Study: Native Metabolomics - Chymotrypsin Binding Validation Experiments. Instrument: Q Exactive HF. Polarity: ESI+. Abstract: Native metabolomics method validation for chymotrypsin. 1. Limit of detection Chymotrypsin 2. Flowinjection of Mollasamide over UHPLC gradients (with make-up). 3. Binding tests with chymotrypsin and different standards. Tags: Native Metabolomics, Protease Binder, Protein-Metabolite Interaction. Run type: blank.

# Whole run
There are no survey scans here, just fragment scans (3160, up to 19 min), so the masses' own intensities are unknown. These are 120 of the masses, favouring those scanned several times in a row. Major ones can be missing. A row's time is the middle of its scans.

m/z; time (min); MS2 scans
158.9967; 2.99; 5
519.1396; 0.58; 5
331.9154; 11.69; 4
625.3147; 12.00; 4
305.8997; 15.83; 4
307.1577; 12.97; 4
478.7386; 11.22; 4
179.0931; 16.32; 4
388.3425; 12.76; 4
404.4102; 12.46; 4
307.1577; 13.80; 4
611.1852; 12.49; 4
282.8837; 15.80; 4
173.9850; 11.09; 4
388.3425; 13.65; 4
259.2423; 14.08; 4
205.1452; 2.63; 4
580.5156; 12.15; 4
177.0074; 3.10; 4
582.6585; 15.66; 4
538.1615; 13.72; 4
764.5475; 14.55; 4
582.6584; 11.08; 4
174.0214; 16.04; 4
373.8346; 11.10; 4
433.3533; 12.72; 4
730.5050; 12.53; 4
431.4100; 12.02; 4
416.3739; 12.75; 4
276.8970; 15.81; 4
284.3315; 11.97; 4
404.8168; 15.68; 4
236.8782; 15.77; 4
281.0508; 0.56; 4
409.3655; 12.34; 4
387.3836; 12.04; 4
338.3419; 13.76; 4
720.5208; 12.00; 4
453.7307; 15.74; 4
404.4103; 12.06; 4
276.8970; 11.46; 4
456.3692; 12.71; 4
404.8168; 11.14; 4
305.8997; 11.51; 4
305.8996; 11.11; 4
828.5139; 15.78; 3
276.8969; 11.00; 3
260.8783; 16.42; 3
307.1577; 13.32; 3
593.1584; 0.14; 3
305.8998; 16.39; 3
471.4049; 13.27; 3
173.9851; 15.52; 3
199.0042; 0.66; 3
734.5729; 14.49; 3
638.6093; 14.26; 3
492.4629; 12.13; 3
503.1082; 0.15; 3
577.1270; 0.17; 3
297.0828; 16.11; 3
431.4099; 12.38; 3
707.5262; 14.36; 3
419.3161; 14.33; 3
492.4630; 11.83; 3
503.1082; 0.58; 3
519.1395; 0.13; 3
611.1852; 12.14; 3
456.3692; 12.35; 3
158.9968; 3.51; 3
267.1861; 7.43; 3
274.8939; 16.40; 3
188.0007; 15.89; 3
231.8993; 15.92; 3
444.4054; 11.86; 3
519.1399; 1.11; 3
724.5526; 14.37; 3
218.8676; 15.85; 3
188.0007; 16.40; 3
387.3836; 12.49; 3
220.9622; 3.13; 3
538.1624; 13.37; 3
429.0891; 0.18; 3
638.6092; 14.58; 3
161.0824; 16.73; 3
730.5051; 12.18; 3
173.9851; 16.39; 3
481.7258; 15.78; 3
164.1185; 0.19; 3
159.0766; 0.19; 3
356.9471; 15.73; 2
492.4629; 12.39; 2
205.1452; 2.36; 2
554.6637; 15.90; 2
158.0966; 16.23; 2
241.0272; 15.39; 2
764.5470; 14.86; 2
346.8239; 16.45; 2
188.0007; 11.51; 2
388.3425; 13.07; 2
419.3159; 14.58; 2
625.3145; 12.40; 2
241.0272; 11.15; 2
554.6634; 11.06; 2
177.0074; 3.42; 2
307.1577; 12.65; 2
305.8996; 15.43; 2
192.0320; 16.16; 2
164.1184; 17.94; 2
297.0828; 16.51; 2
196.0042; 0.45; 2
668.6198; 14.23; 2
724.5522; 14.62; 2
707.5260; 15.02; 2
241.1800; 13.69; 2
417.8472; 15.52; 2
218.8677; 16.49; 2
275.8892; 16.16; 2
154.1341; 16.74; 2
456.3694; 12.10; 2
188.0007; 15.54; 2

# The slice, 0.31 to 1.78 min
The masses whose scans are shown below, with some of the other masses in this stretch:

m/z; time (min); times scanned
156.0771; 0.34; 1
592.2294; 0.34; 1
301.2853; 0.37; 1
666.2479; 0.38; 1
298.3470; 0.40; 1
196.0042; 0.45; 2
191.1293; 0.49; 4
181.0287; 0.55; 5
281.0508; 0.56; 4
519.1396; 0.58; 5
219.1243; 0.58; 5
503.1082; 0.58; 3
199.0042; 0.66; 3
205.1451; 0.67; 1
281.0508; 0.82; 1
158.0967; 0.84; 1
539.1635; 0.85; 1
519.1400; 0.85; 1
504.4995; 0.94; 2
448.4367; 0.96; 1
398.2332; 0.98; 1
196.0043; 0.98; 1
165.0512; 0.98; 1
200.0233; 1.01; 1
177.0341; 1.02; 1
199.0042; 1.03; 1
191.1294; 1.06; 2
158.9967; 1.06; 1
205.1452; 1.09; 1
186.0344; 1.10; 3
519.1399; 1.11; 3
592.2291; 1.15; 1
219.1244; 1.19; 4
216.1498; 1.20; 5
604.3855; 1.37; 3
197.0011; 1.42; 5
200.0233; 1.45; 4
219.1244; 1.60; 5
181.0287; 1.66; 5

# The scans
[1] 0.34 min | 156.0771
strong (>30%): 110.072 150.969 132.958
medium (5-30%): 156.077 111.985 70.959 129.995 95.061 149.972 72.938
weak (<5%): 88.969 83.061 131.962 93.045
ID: Losses from the precursor: CH2O2 to 110.072. Formula: undetermined. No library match.

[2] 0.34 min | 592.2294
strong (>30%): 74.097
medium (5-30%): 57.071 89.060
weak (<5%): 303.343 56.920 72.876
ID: Formula: undetermined. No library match.

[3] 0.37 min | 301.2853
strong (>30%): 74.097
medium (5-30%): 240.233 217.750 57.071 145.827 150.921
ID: Ion formula probably C17H37N2O2+.
Peaks: 57.071 = C4H9+; 74.097 = C4H12N+; 240.233 = C15H30NO+ (C2H7NO lost)

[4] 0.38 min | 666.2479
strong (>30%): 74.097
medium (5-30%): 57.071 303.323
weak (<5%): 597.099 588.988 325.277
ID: Formula: undetermined. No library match.

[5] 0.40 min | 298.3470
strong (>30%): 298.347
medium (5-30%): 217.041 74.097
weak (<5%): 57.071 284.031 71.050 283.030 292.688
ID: The ion is C20H44N+.

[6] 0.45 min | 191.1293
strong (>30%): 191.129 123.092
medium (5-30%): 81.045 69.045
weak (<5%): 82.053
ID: Tentatively 1-(4-imidazol-1-ylbutyl)imidazole, c1cn(CCCCn2ccnc2)cn1 (C10H14N4, [M+H]+).
Structure candidates for C10H14N4 [M+H]+, most likely first: 1-(4-imidazol-1-ylbutyl)imidazole, c1cn(CCCCn2ccnc2)cn1, p=67%; 2-[4-(1H-imidazol-2-yl)butyl]-1H-imidazole, c1c[nH]c(CCCCc2ncc[nH]2)n1, p=6%; not listed, p=27%
Peaks: 69.045 = C3H5N2+; 81.045 = C4H5N2+; 123.092 = C7H11N2+ (C3H4N2 lost); 191.129 = C10H15N4+ (precursor)

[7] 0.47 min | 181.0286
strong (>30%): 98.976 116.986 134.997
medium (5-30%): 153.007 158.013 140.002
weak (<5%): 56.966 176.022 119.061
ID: Likely calcium adduct ion: CaC9H10Na+.

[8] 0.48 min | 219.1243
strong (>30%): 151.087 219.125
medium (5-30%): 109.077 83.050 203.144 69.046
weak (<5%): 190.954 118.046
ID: Ion formula probably C11H15N4O+.
Peaks: 69.046 = C3H5N2+; 83.050 = C5H7O+; 109.077 = C6H9N2+; 151.087 = C8H11N2O+ (C3H4N2 lost); 219.125 = C11H15N4O+ (precursor)

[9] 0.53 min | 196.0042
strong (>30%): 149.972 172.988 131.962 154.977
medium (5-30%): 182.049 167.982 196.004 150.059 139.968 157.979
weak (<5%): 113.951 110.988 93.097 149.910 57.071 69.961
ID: Likely inorganic or metal-containing ion.

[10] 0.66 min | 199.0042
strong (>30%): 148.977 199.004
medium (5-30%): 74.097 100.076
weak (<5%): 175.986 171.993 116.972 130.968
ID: Likely inorganic or metal-containing ion.

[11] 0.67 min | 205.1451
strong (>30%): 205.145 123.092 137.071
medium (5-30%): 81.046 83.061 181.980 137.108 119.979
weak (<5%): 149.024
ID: Formula: undetermined. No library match.

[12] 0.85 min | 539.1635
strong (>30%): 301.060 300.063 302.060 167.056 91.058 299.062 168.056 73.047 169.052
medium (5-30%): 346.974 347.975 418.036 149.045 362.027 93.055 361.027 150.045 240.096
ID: Formula: undetermined. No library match.

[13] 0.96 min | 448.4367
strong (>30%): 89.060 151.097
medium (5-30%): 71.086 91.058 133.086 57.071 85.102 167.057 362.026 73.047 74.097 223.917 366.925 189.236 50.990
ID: Ion C26H58NO4+, likely [M+NH4]+ of C26H54O4; structure open.
Structure candidates for C26H54O4 [M+NH4]+, most likely first: 2-[2-(2-icosoxyethoxy)ethoxy]ethanol, CCCCCCCCCCCCCCCCCCCCOCCOCCOCCO, p=49%; 1-[2-[2-(2-decoxyethoxy)ethoxy]ethoxy]decane, CCCCCCCCCCOCCOCCOCCOCCCCCCCCCC, p=7%; CC(C)CCCC(C)CCOCCOCCOCCOCCC(C)CCCC(C)C, p=5%; CC(C)CCCC(C)CCCC(C)CCCC(C)CCOCCOCCOCCO, p=5%; not listed, p=34%
Peaks: 57.071 = C4H9+; 71.086 = C5H11+; 85.102 = C6H13+; 151.097 = C6H15O4+

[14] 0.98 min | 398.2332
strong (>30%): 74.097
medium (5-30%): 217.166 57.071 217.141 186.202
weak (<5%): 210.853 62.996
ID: Ion formula probably C24H32NO4+.
Structure candidates for C24H31NO4 [M+H]+, most likely first: CCCCC1OC(=O)c2cc(OCc3ccc(CN(CC)CC)c(O)c3)ccc21, p=14%; CCCCC1OC(=O)c2cc(OCc3cccc(CN(CC)CC)c3O)ccc21, p=3%; not listed, p=83%
Peaks: 57.071 = C4H9+; 74.097 = C4H12N+

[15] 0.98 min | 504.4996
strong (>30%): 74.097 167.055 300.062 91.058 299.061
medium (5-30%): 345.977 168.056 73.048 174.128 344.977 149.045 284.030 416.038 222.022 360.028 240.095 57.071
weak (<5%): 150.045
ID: Formula: undetermined. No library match.

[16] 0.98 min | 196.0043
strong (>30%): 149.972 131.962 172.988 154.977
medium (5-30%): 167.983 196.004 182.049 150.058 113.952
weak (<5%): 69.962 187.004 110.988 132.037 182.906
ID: Likely inorganic or metal-containing ion.

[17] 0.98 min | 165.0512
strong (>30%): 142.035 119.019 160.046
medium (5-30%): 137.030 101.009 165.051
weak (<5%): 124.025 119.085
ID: Likely magnesium adduct ion: MgC6H9N2O2+.

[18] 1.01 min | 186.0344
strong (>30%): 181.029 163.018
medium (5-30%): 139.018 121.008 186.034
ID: Likely metal adduct ion.

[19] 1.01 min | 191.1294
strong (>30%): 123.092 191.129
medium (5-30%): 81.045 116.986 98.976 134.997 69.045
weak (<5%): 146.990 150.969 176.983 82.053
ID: Tentatively 1-(4-imidazol-1-ylbutyl)imidazole, c1cn(CCCCn2ccnc2)cn1 (C10H14N4, [M+H]+).
Structure candidates for C10H14N4 [M+H]+, most likely first: 1-(4-imidazol-1-ylbutyl)imidazole, c1cn(CCCCn2ccnc2)cn1, p=65%; 2-[4-(1H-imidazol-2-yl)butyl]-1H-imidazole, c1c[nH]c(CCCCc2ncc[nH]2)n1, p=6%; not listed, p=29%
Peaks: 69.045 = C3H5N2+; 81.045 = C4H5N2+; 123.092 = C7H11N2+ (C3H4N2 lost); 191.129 = C10H15N4+ (precursor)

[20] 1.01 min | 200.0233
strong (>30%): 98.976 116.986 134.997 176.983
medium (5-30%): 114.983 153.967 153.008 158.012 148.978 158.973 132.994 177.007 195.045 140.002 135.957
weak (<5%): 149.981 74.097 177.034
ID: Likely inorganic or metal-containing ion.

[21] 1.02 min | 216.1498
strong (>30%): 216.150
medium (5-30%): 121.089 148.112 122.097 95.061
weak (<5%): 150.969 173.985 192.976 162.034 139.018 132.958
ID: Ion C13H18N3+, likely [M+H]+ of C13H17N3; structure open.
Peaks: 95.061 = C5H7N2+; 121.089 = C8H11N+•; 122.097 = C8H12N+ (C5H6N2 lost); 148.112 = C10H14N+ (C3H4N2 lost); 216.150 = C13H18N3+ (precursor)

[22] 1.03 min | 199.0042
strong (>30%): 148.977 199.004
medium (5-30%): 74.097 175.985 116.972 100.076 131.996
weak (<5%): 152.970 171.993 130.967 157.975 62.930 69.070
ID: Likely inorganic or metal-containing ion.

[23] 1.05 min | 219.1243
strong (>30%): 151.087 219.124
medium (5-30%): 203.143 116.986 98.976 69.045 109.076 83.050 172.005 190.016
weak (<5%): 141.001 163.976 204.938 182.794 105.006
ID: Tentative formulas, best first: C11H15N4O+ 0.27. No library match.

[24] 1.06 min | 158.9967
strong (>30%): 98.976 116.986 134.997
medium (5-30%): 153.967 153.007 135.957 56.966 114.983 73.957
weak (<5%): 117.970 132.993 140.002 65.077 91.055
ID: Likely inorganic or metal-containing ion.

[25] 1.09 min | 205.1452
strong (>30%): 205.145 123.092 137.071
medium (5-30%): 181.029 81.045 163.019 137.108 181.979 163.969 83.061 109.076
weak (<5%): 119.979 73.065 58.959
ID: Formula: undetermined. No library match.

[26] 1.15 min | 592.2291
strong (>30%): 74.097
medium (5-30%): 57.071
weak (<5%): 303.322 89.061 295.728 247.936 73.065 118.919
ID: Formula: undetermined. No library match.

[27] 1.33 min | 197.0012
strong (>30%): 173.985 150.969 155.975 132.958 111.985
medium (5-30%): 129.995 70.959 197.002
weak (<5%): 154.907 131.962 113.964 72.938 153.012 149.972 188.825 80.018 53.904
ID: Likely inorganic or metal-containing ion.

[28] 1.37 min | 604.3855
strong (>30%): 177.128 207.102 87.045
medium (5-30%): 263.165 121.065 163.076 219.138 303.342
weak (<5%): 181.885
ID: [M+NH4]+ of C34H50O8: Cc1cc(CCC(=O)OCCOCCOCCOC(=O)CCc2cc(C)c(O)c(C(C)(C)C)c2)cc(C(C)(C)C)c1O, or an isomer much like it.
Structure candidates for C34H50O8 [M+NH4]+, most likely first: Cc1cc(CCC(=O)OCCOCCOCCOC(=O)CCc2cc(C)c(O)c(C(C)(C)C)c2)cc(C(C)(C)C)c1O, p=42%; not listed, p=58%
Peaks: 87.045 = C4H7O2+; 121.065 = C8H9O+; 163.076 = C10H11O2+; 177.128 = C12H17O+; 207.102 = C12H15O3+; 219.138 = C14H19O2+; 263.165 = C16H23O3+

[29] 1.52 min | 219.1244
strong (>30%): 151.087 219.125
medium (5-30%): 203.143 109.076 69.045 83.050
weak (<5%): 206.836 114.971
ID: Ion formula probably C11H15N4O+.
Peaks: 69.045 = C3H5N2+; 83.050 = C5H7O+; 109.076 = C6H9N2+; 151.087 = C8H11N2O+ (C3H4N2 lost); 219.125 = C11H15N4O+ (precursor)

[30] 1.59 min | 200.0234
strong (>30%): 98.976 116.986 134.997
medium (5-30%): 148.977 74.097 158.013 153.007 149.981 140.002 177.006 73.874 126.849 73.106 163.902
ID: Likely inorganic or metal-containing ion.

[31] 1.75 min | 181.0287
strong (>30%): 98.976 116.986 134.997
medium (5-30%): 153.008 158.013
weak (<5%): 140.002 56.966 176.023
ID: Likely calcium adduct ion: CaC9H10Na+.

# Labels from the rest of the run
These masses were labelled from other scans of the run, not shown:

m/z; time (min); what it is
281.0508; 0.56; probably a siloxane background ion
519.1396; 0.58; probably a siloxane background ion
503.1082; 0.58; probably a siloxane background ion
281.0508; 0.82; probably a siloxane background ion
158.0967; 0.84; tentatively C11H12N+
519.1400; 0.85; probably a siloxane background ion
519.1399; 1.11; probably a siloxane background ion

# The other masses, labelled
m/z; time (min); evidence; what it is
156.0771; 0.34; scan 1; unknown
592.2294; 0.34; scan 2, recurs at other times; unknown (perhaps background, or a peak's tail)
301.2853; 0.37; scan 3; tentatively C17H37N2O2+
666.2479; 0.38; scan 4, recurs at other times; unknown (perhaps background, or a peak's tail)
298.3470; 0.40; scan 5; probably C20H44N+
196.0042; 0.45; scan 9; probably an inorganic or metal-containing ion
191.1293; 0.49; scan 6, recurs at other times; tentatively 1-(4-imidazol-1-ylbutyl)imidazole, C10H14N4 [M+H]+, usually a lab contaminant (perhaps background, or a peak's tail)
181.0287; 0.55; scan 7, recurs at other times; probably a calcium adduct ion (perhaps background, or a peak's tail)
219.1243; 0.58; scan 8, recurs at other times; tentatively C11H15N4O+ (perhaps background, or a peak's tail)
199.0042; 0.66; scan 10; probably an inorganic or metal-containing ion
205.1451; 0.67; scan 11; unknown
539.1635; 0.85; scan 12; unknown
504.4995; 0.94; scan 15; unknown
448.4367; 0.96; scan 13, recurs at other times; probably C26H54O4 [M+NH4]+ (perhaps background, or a peak's tail)
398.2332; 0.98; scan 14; tentatively C24H32NO4+
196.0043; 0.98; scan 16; probably an inorganic or metal-containing ion
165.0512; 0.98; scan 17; probably a magnesium adduct ion
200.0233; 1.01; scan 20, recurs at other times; probably an inorganic or metal-containing ion (perhaps background, or a peak's tail)
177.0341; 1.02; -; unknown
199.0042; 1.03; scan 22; probably an inorganic or metal-containing ion
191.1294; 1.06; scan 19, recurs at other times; tentatively 1-(4-imidazol-1-ylbutyl)imidazole, C10H14N4 [M+H]+, usually a lab contaminant (perhaps background, or a peak's tail)
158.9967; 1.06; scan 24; probably an inorganic or metal-containing ion
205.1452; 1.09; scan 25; unknown
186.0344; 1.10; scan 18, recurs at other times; probably a metal adduct ion (perhaps background, or a peak's tail)
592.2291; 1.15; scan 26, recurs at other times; unknown (perhaps background, or a peak's tail)
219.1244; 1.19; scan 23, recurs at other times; unknown (perhaps background, or a peak's tail)
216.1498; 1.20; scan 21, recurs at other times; probably C13H17N3 [M+H]+ (perhaps background, or a peak's tail)
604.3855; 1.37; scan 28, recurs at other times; Cc1cc(CCC(=O)OCCOCCOCCOC(=O)CCc2cc(C)c(O)c(C(C)(C)C)c2)cc(C(C)(C)C)c1O or an isomer, C34H50O8 [M+NH4]+, usually a lab contaminant (perhaps background, or a peak's tail)
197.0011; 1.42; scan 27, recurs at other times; probably an inorganic or metal-containing ion (perhaps background, or a peak's tail)
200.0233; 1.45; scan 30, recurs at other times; probably an inorganic or metal-containing ion (perhaps background, or a peak's tail)
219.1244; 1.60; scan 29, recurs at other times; tentatively C11H15N4O+ (perhaps background, or a peak's tail)
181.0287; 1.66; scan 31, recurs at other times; probably a calcium adduct ion (perhaps background, or a peak's tail)